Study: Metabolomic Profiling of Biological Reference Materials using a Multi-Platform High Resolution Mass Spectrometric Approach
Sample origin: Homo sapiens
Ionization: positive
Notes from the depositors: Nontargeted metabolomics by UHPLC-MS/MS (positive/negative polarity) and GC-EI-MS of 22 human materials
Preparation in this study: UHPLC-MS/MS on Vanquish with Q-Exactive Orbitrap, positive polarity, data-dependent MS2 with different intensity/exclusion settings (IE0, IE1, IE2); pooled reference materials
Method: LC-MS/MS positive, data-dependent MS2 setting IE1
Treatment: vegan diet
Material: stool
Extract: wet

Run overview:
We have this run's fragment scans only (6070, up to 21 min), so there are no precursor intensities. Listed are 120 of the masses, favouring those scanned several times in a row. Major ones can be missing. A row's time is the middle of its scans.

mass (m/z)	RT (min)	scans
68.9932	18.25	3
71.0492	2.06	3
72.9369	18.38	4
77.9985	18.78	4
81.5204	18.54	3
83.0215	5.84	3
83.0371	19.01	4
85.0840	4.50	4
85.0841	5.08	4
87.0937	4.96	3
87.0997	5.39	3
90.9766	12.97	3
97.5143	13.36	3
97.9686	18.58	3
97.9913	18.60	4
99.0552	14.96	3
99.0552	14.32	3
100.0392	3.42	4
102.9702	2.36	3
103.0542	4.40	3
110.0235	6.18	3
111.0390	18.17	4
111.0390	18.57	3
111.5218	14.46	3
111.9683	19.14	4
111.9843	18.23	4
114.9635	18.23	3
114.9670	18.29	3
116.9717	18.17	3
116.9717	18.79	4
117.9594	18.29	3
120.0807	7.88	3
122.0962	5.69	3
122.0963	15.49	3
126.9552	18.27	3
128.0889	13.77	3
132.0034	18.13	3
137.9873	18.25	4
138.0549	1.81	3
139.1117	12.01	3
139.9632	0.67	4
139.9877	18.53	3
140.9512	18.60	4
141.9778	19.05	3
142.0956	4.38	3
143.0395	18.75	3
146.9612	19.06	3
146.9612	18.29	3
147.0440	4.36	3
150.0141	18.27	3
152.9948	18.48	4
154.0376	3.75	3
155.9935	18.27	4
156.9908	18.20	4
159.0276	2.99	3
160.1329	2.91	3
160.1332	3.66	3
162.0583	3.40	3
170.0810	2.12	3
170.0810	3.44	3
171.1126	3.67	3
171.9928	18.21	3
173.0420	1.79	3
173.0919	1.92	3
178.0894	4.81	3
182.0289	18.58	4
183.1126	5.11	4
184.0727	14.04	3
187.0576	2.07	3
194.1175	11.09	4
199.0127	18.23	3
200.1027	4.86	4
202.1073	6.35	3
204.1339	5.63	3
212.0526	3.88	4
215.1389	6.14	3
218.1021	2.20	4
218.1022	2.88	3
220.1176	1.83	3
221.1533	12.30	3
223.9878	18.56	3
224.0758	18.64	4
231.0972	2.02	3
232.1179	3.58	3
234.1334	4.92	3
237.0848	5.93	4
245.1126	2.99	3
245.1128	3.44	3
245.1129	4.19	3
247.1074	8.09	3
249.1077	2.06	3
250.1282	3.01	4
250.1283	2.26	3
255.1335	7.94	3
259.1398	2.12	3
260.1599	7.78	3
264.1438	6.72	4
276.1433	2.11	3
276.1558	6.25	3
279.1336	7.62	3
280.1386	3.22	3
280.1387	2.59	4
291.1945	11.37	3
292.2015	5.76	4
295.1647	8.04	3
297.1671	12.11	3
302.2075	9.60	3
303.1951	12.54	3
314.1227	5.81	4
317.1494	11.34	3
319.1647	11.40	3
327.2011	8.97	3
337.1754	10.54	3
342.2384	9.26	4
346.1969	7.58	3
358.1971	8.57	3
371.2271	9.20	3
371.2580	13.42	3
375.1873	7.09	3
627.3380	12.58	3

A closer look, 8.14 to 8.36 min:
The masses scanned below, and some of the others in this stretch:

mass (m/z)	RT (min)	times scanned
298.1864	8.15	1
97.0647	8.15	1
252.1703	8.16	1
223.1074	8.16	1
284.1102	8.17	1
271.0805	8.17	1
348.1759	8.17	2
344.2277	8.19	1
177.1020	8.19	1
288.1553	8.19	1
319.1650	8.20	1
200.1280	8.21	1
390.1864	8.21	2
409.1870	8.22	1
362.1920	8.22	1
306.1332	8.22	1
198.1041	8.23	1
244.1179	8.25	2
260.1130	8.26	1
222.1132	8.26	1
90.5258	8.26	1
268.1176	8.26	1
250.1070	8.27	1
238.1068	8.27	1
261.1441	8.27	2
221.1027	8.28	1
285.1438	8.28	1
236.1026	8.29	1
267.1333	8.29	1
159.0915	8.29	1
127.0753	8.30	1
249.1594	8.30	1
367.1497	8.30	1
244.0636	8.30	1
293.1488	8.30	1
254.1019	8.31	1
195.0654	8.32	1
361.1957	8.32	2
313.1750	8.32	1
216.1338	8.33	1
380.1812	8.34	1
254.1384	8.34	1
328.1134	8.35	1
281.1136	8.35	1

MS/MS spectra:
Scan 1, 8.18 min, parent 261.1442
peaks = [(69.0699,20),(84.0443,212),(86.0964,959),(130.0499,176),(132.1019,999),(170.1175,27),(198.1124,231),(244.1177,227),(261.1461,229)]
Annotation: [M+H]+, C11H20N2O5, CC(C)CC(N=C(O)CCC(N)C(=O)O)C(=O)O, gamma-Glutamylleucine [level 2] A positional isomer or stereoisomer could give the same spectrum. Belongs to Organic acids and derivatives / Carboxylic acids and derivatives.
Annotated peaks: m/z 84.0443 C4H6NO+ (loss of C7H15NO4); m/z 86.0964 C5H12N+ (loss of C6H9NO5); m/z 130.0499 C5H8NO3+ (loss of C6H13NO2); m/z 132.1019 C6H14NO2+ (loss of C5H7NO3); m/z 170.1175 C9H16NO2+ (loss of C2H5NO3); m/z 198.1124 C10H16NO3+ (loss of CH5NO2); m/z 244.1177 C11H18NO5+ (loss of NH3); m/z 261.1461 precursor

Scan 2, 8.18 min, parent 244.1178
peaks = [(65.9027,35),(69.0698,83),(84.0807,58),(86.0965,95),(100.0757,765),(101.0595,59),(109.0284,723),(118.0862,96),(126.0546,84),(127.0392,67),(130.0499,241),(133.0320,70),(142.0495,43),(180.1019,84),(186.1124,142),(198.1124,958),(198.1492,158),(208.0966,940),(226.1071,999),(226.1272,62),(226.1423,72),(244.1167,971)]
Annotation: Elutes with scan 1, and the two masses fit one molecule, C11H20N2O5, as [M+H]+ there and [M+H-NH3]+ here. That would make the ion C11H18NO5+.
Annotated peaks: m/z 69.0698 C5H9+ (loss of C6H9NO5); m/z 84.0807 C5H10N+ (loss of C6H8O5); m/z 86.0965 C5H12N+ (loss of C6H6O5); m/z 100.0757 C5H10NO+ (loss of C6H8O4); m/z 101.0595 C5H9O2+ (loss of C6H9NO3); m/z 109.0284 C6H5O2+ (loss of C5H13NO3); m/z 118.0862 C5H12NO2+ (loss of C6H6O3); m/z 126.0546 C6H8NO2+ (loss of C5H10O3); m/z 127.0392 C6H7O3+ (loss of C5H11NO2); m/z 130.0499 C5H8NO3+ (loss of C6H10O2); m/z 142.0495 C6H8NO3+ (loss of C5H10O2); m/z 180.1019 C10H14NO2+ (loss of CH2O2 + H2O); m/z 186.1124 C9H16NO3+ (loss of C2H2O2); m/z 198.1124 C10H16NO3+ (loss of CH2O2); m/z 208.0966 C11H14NO3+ (loss of 2 H2O); m/z 226.1071 C11H16NO4+ (loss of H2O); m/z 244.1167 precursor

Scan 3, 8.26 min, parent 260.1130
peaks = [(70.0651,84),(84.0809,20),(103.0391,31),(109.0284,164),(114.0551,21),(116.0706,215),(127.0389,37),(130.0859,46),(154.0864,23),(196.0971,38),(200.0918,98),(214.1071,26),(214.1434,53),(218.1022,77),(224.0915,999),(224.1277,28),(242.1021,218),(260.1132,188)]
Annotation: Likely formula C11H17NO6 ([M+H]+, ion C11H18NO6+). (p = 0.90). Likely class: Carboxylic acids and derivatives.
Annotated peaks: m/z 70.0651 C4H8N+ (loss of C7H10O6); m/z 109.0284 C6H5O2+ (loss of C5H13NO4); m/z 116.0706 C5H10NO2+ (loss of C6H8O4); m/z 130.0859 C6H12NO2+ (loss of C5H6O4); m/z 200.0918 C9H14NO4+ (loss of C2H4O2); m/z 218.1022 C9H16NO5+ (loss of C2H2O); m/z 224.0915 C11H14NO4+ (loss of 2 H2O); m/z 242.1021 C11H16NO5+ (loss of H2O); m/z 260.1132 precursor
Candidates for C11H17NO6 [M+H]+, with the chance of each: CC(O)(CC(=O)O)CC(=O)N1CCCC1C(=O)O (in silico) 0.19; other 0.81

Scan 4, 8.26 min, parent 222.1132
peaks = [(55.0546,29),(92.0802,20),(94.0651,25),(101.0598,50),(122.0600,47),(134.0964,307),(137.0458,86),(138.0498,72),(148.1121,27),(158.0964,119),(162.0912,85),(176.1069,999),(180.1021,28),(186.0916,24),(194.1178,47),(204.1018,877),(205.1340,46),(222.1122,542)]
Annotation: Likely formula C12H15NO3 ([M+H]+, ion C12H16NO3+). (p = 0.89).
Annotated peaks: m/z 101.0598 C5H9O2+ (loss of C7H7NO); m/z 122.0600 C7H8NO+ (loss of C5H8O2); m/z 134.0964 C9H12N+ (loss of C3H4O3); m/z 158.0964 C11H12N+ (loss of CH2O2 + H2O); m/z 162.0912 C10H12NO+ (loss of C2H4O2); m/z 176.1069 C11H14NO+ (loss of CH2O2); m/z 194.1178 C11H16NO2+ (loss of CO); m/z 204.1018 C12H14NO2+ (loss of H2O); m/z 222.1122 precursor

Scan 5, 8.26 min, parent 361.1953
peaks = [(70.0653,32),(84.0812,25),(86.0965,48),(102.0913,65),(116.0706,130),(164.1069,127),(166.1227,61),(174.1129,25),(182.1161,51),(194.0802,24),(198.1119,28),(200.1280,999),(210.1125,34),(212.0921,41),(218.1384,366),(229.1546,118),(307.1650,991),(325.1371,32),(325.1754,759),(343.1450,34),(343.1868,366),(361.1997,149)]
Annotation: Likely formula C16H28N2O7 ([M+H]+, ion C16H29N2O7+). (p = 0.78). Likely class: Carboxylic acids and derivatives.
Annotated peaks: m/z 86.0965 C5H12N+; m/z 102.0913 C5H12NO+; m/z 116.0706 C5H10NO2+; m/z 164.1069 C10H14NO+ (loss of C6H15NO6); m/z 166.1227 C10H16NO+ (loss of C6H13NO6); m/z 200.1280 C10H18NO3+ (loss of C6H11NO4); m/z 212.0921 C10H14NO4+ (loss of C6H15NO3); m/z 218.1384 C10H20NO4+ (loss of C6H9NO3); m/z 229.1546 C11H21N2O3+ (loss of C5H8O4); m/z 307.1650 C16H23N2O4+ (loss of 3 H2O); m/z 325.1754 C16H25N2O5+ (loss of 2 H2O); m/z 343.1868 C16H27N2O6+ (loss of H2O); m/z 361.1997 precursor

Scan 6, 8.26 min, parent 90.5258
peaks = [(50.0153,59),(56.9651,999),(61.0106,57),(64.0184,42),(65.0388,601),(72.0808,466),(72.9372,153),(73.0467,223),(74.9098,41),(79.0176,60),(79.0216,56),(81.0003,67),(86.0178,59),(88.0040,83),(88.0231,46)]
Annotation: Unassigned.

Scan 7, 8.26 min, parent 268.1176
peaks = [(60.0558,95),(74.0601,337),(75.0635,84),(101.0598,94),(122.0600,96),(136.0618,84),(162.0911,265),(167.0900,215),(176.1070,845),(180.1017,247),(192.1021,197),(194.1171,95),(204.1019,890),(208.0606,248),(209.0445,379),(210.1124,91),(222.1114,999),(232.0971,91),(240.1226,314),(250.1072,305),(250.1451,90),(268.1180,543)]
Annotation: Likely formula C13H17NO5 ([M+H]+, ion C13H18NO5+). (p = 0.94).
Annotated peaks: m/z 74.0601 C3H8NO+ (loss of C10H10O4); m/z 101.0598 C5H9O2+ (loss of C8H9NO3); m/z 122.0600 C7H8NO+ (loss of C6H10O4); m/z 162.0911 C10H12NO+ (loss of C3H6O4); m/z 176.1070 C11H14NO+ (loss of C2H4O4); m/z 180.1017 C10H14NO2+ (loss of C3H4O3); m/z 192.1021 C11H14NO2+ (loss of C2H4O3); m/z 194.1171 C11H16NO2+ (loss of C2H2O3); m/z 204.1019 C12H14NO2+ (loss of CH2O2 + H2O); m/z 208.0606 C10H10NO4+ (loss of C3H8O); m/z 209.0445 C10H9O5+ (loss of C3H9N); m/z 210.1124 C11H16NO3+ (loss of C2H2O2); m/z 222.1114 C12H16NO3+ (loss of CH2O2); m/z 232.0971 C13H14NO3+ (loss of 2 H2O); m/z 240.1226 C12H18NO4+ (loss of CO); m/z 250.1072 C13H16NO4+ (loss of H2O); m/z 268.1180 precursor

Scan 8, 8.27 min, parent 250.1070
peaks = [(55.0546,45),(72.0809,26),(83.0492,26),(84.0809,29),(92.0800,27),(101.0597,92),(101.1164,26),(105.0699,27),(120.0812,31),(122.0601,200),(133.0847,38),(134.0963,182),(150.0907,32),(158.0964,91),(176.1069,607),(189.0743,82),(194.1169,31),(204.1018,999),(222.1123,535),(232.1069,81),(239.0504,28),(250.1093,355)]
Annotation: Elutes with scan 7, and together they fit one molecule, C13H17NO5, as [M+H]+ there and [M+H-H2O]+ here. So this ion is probably C13H16NO4+.
Annotated peaks: m/z 55.0546 C4H7+ (loss of C9H9NO4); m/z 101.0597 C5H9O2+ (loss of C8H7NO2); m/z 122.0601 C7H8NO+ (loss of C6H8O3); m/z 134.0963 C9H12N+ (loss of C4H4O4); m/z 158.0964 C11H12N+ (loss of C2H4O4); m/z 176.1069 C11H14NO+ (loss of C2H2O3); m/z 204.1018 C12H14NO2+ (loss of CH2O2); m/z 222.1123 C12H16NO3+ (loss of CO); m/z 250.1093 precursor

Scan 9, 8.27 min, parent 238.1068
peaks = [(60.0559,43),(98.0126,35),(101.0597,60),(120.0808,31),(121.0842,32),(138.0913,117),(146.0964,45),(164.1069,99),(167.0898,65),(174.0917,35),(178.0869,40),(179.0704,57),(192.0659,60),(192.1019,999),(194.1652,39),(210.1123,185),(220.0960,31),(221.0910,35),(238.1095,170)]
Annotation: Ion formula C12H16NO4+; adduct and structure open. (p = 1.00).
Annotated peaks: m/z 101.0597 C5H9O2+ (loss of C7H7NO2); m/z 138.0913 C8H12NO+ (loss of C4H4O3); m/z 146.0964 C10H12N+ (loss of C2H4O4); m/z 164.1069 C10H14NO+ (loss of C2H2O3); m/z 178.0869 C10H12NO2+ (loss of C2H4O2); m/z 179.0704 C10H11O3+ (loss of C2H5NO); m/z 192.0659 C10H10NO3+ (loss of C2H6O); m/z 192.1019 C11H14NO2+ (loss of CH2O2); m/z 210.1123 C11H16NO3+ (loss of CO); m/z 238.1095 precursor
Candidates for C12H15NO4 [M+H]+, with the chance of each: CC1OC(=O)Cn2c(C=O)ccc2C(O)C1C 0.05; Cc1ccc(C=O)n1CCCCC(=O)C(=O)O (in silico) 0.05; CC1OC(=O)C(n2c(C=O)ccc2CO)C1C 0.04; other 0.86

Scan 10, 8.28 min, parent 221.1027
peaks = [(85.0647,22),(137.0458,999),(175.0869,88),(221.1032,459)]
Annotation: Best ion formula, uncertain: C10H13N4O2+. (p = 0.83).
Annotated peaks: m/z 137.0458 C5H5N4O+ (loss of C5H8O); m/z 221.1032 precursor
Candidates for C10H12N4O2 [M+H]+, with the chance of each: 7-(4-oxopentan-2-yl)-1H-purin-6-one, CC(=O)CC(C)n1cnc2nc[nH]c(=O)c21 0.08; 9-(4-oxopentan-2-yl)-1H-purin-6-one, CC(=O)CC(C)n1cnc2c(=O)[nH]cnc21 0.05; other 0.87

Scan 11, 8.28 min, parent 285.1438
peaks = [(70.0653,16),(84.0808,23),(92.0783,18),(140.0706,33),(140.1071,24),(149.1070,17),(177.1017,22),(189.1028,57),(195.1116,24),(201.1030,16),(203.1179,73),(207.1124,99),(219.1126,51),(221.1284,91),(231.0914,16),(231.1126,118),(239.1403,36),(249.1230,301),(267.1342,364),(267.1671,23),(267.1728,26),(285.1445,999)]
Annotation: Likely formula C13H20N2O5 ([M+H]+, ion C13H21N2O5+). (p = 0.75).
Annotated peaks: m/z 70.0653 C4H8N+; m/z 84.0808 C5H10N+; m/z 140.0706 C7H10NO2+ (loss of C6H11NO3); m/z 140.1071 C8H14NO+ (loss of C5H7NO4); m/z 149.1070 C9H13N2+ (loss of C4H8O5); m/z 177.1017 C10H13N2O+ (loss of C3H8O4); m/z 189.1028 C11H13N2O+; m/z 201.1030 C12H13N2O+; m/z 203.1179 C12H15N2O+; m/z 207.1124 C11H15N2O2+ (loss of C2H6O3); m/z 219.1126 C12H15N2O2+; m/z 221.1284 C12H17N2O2+ (loss of CH2O2 + H2O); m/z 231.1126 C13H15N2O2+ (loss of 3 H2O); m/z 249.1230 C13H17N2O3+ (loss of 2 H2O); m/z 267.1342 C13H19N2O4+ (loss of H2O); m/z 285.1445 precursor

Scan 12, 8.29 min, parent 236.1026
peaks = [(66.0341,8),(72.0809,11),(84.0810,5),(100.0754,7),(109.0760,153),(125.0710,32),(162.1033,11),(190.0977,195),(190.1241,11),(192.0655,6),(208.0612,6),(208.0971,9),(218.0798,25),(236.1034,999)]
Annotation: Best ion formula, uncertain: C11H14N3O3+. (p = 0.86).
Annotated peaks: m/z 72.0809 C4H10N+ (loss of C7H4N2O3); m/z 109.0760 C6H9N2+ (loss of C5H5NO3); m/z 125.0710 C6H9N2O+ (loss of C5H5NO2); m/z 162.1033 C9H12N3+ (loss of C2H2O3); m/z 190.0977 C10H12N3O+ (loss of CH2O2); m/z 236.1034 precursor

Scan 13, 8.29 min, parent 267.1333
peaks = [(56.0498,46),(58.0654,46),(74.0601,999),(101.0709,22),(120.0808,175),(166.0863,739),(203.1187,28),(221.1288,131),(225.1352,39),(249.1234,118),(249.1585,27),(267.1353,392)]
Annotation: [M+H]+ of H-Thr-Phe-OH (C13H18N2O4); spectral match. CC(O)C(N)C(=O)NC(Cc1ccccc1)C(=O)O Regioisomers cannot be ruled out by MS2. Belongs to Organic acids and derivatives > Carboxylic acids and derivatives.
Annotated peaks: m/z 56.0498 C3H6N+; m/z 58.0654 C3H8N+; m/z 74.0601 C3H8NO+ (loss of C10H11NO3); m/z 101.0709 C4H9N2O+ (loss of C9H10O3); m/z 120.0808 C8H10N+ phenylalanine immonium; m/z 166.0863 C9H12NO2+ (loss of C4H7NO2); m/z 203.1187 C12H15N2O+ (loss of CH2O2 + H2O); m/z 221.1288 C12H17N2O2+ (loss of CH2O2); m/z 249.1234 C13H17N2O3+ (loss of H2O); m/z 267.1353 precursor

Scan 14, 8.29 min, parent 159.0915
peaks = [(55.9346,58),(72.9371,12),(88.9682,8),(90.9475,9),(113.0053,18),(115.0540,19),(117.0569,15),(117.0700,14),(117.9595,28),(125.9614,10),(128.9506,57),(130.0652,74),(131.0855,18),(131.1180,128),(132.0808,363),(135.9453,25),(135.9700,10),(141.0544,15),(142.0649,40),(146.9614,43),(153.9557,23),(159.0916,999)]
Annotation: Best ion formula, uncertain: C10H11N2+. A better scan would help confirm this. (p = 0.90).
Annotated peaks: m/z 115.0540 C9H7+ (loss of CH4N2); m/z 130.0652 C9H8N+ (loss of CH3N); m/z 132.0808 C9H10N+ (loss of HCN); m/z 142.0649 C10H8N+ (loss of NH3); m/z 159.0916 precursor

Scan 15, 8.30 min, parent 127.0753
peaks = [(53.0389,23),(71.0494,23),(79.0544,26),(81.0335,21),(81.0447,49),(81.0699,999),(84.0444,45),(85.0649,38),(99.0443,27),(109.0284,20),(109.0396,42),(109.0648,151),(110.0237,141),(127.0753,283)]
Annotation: Ion formula C7H11O2+; adduct and structure open. (p = 1.00).
Annotated peaks: m/z 81.0699 C6H9+ (loss of CH2O2); m/z 109.0648 C7H9O+ (loss of H2O); m/z 127.0753 precursor

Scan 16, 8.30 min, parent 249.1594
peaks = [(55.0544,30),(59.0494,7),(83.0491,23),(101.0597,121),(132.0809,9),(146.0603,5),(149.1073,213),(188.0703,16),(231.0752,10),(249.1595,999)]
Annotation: Best ion formula, uncertain: C14H21N2O2+. A better scan would help confirm this. (p = 0.71).
Annotated peaks: m/z 55.0544 C4H7+ (loss of C10H14N2O2); m/z 83.0491 C5H7O+ (loss of C9H14N2O); m/z 101.0597 C5H9O2+ (loss of C9H12N2); m/z 132.0809 C9H10N+ (loss of C5H11NO2); m/z 149.1073 C9H13N2+ (loss of C5H8O2); m/z 249.1595 precursor

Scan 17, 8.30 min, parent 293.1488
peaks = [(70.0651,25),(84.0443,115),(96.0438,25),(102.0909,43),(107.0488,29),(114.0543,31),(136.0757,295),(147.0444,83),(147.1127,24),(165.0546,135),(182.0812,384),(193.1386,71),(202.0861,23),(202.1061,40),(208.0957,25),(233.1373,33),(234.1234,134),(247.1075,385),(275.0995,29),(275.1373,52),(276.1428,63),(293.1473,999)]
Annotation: Candidate ion formulas, none certain: C15H21N2O4+ 0.69. Top candidate: [M+H]+ of C15H20N2O4. If C15H21N2O4+: assigned ions: 247.1075 C13H15N2O3+, 208.0957 C11H14NO3+, 202.0861 C12H12NO2+, 182.0812 C9H12NO3+, 165.0546 C9H9O3+, 147.1127 C6H15N2O2+, 147.0444 C9H7O2+, 136.0757 C8H10NO+, 114.0543 C5H8NO2+, 107.0488 C7H7O+, 102.0909 C5H12NO+, 96.0438 C5H6NO+, 84.0443 C4H6NO+, 70.0651 C4H8N+. Mass differences fit H2O to 275.1373, C2H6O to 247.1075.

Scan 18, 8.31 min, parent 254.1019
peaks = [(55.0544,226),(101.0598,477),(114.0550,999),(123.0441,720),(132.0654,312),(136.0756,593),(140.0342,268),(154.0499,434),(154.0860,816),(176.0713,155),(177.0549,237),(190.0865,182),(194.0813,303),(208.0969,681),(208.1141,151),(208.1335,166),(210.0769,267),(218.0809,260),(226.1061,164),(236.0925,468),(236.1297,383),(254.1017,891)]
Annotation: Likely formula C12H15NO5 ([M+H]+, ion C12H16NO5+). (p = 0.83).
Annotated peaks: m/z 55.0544 C4H7+ (loss of C8H9NO5); m/z 101.0598 C5H9O2+ (loss of C7H7NO3); m/z 114.0550 C5H8NO2+ (loss of C7H8O3); m/z 123.0441 C7H7O2+ (loss of C5H9NO3); m/z 132.0654 C5H10NO3+ (loss of C7H6O2); m/z 136.0756 C8H10NO+ (loss of C4H6O4); m/z 140.0342 C6H6NO3+ (loss of C6H10O2); m/z 154.0499 C7H8NO3+ (loss of C5H8O2); m/z 154.0860 C8H12NO2+ (loss of C4H4O3); m/z 176.0713 C10H10NO2+ (loss of C2H6O3); m/z 177.0549 C10H9O3+ (loss of C2H7NO2); m/z 190.0865 C11H12NO2+ (loss of CH2O2 + H2O); m/z 194.0813 C10H12NO3+ (loss of C2H4O2); m/z 208.0969 C11H14NO3+ (loss of CH2O2); m/z 210.0769 C10H12NO4+ (loss of C2H4O); m/z 218.0809 C12H12NO3+ (loss of 2 H2O); m/z 236.0925 C12H14NO4+ (loss of H2O); m/z 254.1017 precursor

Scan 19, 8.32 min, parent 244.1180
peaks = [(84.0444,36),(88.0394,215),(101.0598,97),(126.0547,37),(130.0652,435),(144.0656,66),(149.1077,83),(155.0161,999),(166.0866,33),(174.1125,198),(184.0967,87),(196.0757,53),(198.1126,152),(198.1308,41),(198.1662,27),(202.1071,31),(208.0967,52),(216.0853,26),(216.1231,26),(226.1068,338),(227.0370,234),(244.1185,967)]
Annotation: Comes out with scan 1, and together they fit one molecule, C11H20N2O5, as [M+H]+ there and [M+H-NH3]+ here. The ion is then C11H18NO5+.
Annotated peaks: m/z 88.0394 C3H6NO2+ (loss of C8H12O3); m/z 101.0598 C5H9O2+ (loss of C6H9NO3); m/z 130.0652 C9H8N+; m/z 144.0656 C6H10NO3+ (loss of C5H8O2); m/z 174.1125 C8H16NO3+ (loss of C3H2O2); m/z 184.0967 C9H14NO3+ (loss of C2H4O2); m/z 198.1126 C10H16NO3+ (loss of CH2O2); m/z 208.0967 C11H14NO3+ (loss of 2 H2O); m/z 226.1068 C11H16NO4+ (loss of H2O); m/z 244.1185 precursor

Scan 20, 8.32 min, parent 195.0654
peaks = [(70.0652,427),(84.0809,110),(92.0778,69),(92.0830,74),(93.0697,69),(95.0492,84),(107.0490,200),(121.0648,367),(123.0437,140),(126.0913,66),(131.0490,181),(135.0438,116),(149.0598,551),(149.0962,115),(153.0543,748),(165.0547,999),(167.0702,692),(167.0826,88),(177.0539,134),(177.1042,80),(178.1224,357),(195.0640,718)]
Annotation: Mass differences fit CO to 167.0702, CH2O to 165.0547, C2H2O to 153.0543, CH2O2 to 149.0598. By mass alone: 153.0543 C8H9O3+, 123.0437 C7H7O2+, 121.0648 C8H9O+, 107.0490 C7H7O+, 95.0492 C6H7O+, 93.0697 C7H9+.

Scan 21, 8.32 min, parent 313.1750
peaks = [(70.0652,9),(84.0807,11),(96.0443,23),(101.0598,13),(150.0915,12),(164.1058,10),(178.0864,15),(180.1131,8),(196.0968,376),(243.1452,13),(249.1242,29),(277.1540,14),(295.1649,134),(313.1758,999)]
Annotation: Level 4: C15H24N2O5 | [M+H]+.
Annotated peaks: m/z 96.0443 C5H6NO+; m/z 178.0864 C10H12NO2+ (loss of C5H13NO3); m/z 196.0968 C10H14NO3+ (loss of C5H11NO2); m/z 249.1242 C13H17N2O3+; m/z 295.1649 C15H23N2O4+ (loss of H2O); m/z 313.1758 precursor

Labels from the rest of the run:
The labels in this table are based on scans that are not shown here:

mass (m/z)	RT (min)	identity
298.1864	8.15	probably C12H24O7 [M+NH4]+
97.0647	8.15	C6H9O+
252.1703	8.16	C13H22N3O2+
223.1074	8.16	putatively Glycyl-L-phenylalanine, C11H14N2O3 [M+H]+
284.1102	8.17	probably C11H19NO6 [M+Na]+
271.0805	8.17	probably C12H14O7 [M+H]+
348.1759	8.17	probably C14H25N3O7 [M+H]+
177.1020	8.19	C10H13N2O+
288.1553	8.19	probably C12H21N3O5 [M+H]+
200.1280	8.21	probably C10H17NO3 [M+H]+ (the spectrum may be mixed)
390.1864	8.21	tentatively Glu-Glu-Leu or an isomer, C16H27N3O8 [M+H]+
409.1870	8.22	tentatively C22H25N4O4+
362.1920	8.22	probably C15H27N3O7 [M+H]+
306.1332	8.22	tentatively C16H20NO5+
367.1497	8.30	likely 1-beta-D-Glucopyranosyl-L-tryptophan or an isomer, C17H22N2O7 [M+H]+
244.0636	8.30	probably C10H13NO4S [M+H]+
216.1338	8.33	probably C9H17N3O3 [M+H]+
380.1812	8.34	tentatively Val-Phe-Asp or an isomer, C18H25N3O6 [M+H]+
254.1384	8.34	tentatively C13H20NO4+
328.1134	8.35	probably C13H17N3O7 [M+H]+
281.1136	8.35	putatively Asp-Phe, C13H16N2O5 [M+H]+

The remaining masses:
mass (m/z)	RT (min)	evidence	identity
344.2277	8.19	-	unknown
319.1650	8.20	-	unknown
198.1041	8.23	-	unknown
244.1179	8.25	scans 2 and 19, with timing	probably [M+H-NH3]+ of the molecule that gives 261.1441 (putatively gamma-Glutamylleucine or an isomer)
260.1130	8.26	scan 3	probably C11H17NO6 [M+H]+
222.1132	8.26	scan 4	probably C12H15NO3 [M+H]+
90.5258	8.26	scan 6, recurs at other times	unknown (perhaps background, or a peak's tail)
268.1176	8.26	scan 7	probably C13H17NO5 [M+H]+
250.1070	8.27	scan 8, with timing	probably [M+H-H2O]+ of the molecule that gives 268.1176 (C13H17NO5)
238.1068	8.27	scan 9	C12H16NO4+
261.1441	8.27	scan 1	putatively gamma-Glutamylleucine or an isomer, C11H20N2O5 [M+H]+
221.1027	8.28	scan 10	tentatively C10H13N4O2+
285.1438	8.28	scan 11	probably C13H20N2O5 [M+H]+
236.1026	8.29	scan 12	tentatively C11H14N3O3+
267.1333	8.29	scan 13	putatively H-Thr-Phe-OH, C13H18N2O4 [M+H]+
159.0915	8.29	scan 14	tentatively C10H11N2+
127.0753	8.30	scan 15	C7H11O2+
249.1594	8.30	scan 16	tentatively C14H21N2O2+
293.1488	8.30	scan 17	unknown
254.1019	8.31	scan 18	probably C12H15NO5 [M+H]+
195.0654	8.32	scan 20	unknown
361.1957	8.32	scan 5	probably C16H28N2O7 [M+H]+
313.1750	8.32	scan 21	probably C15H24N2O5 [M+H]+

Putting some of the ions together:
- At 8.26 min, 2 masses probably come from one molecule, C13H17NO5: 268.1176 [M+H]+ and 250.1070 [M+H-H2O]+.
- At 8.27 min, 2 masses probably come from one molecule, putatively gamma-Glutamylleucine or an isomer (C11H20N2O5): 261.1441 [M+H]+ and 244.1179 [M+H-NH3]+.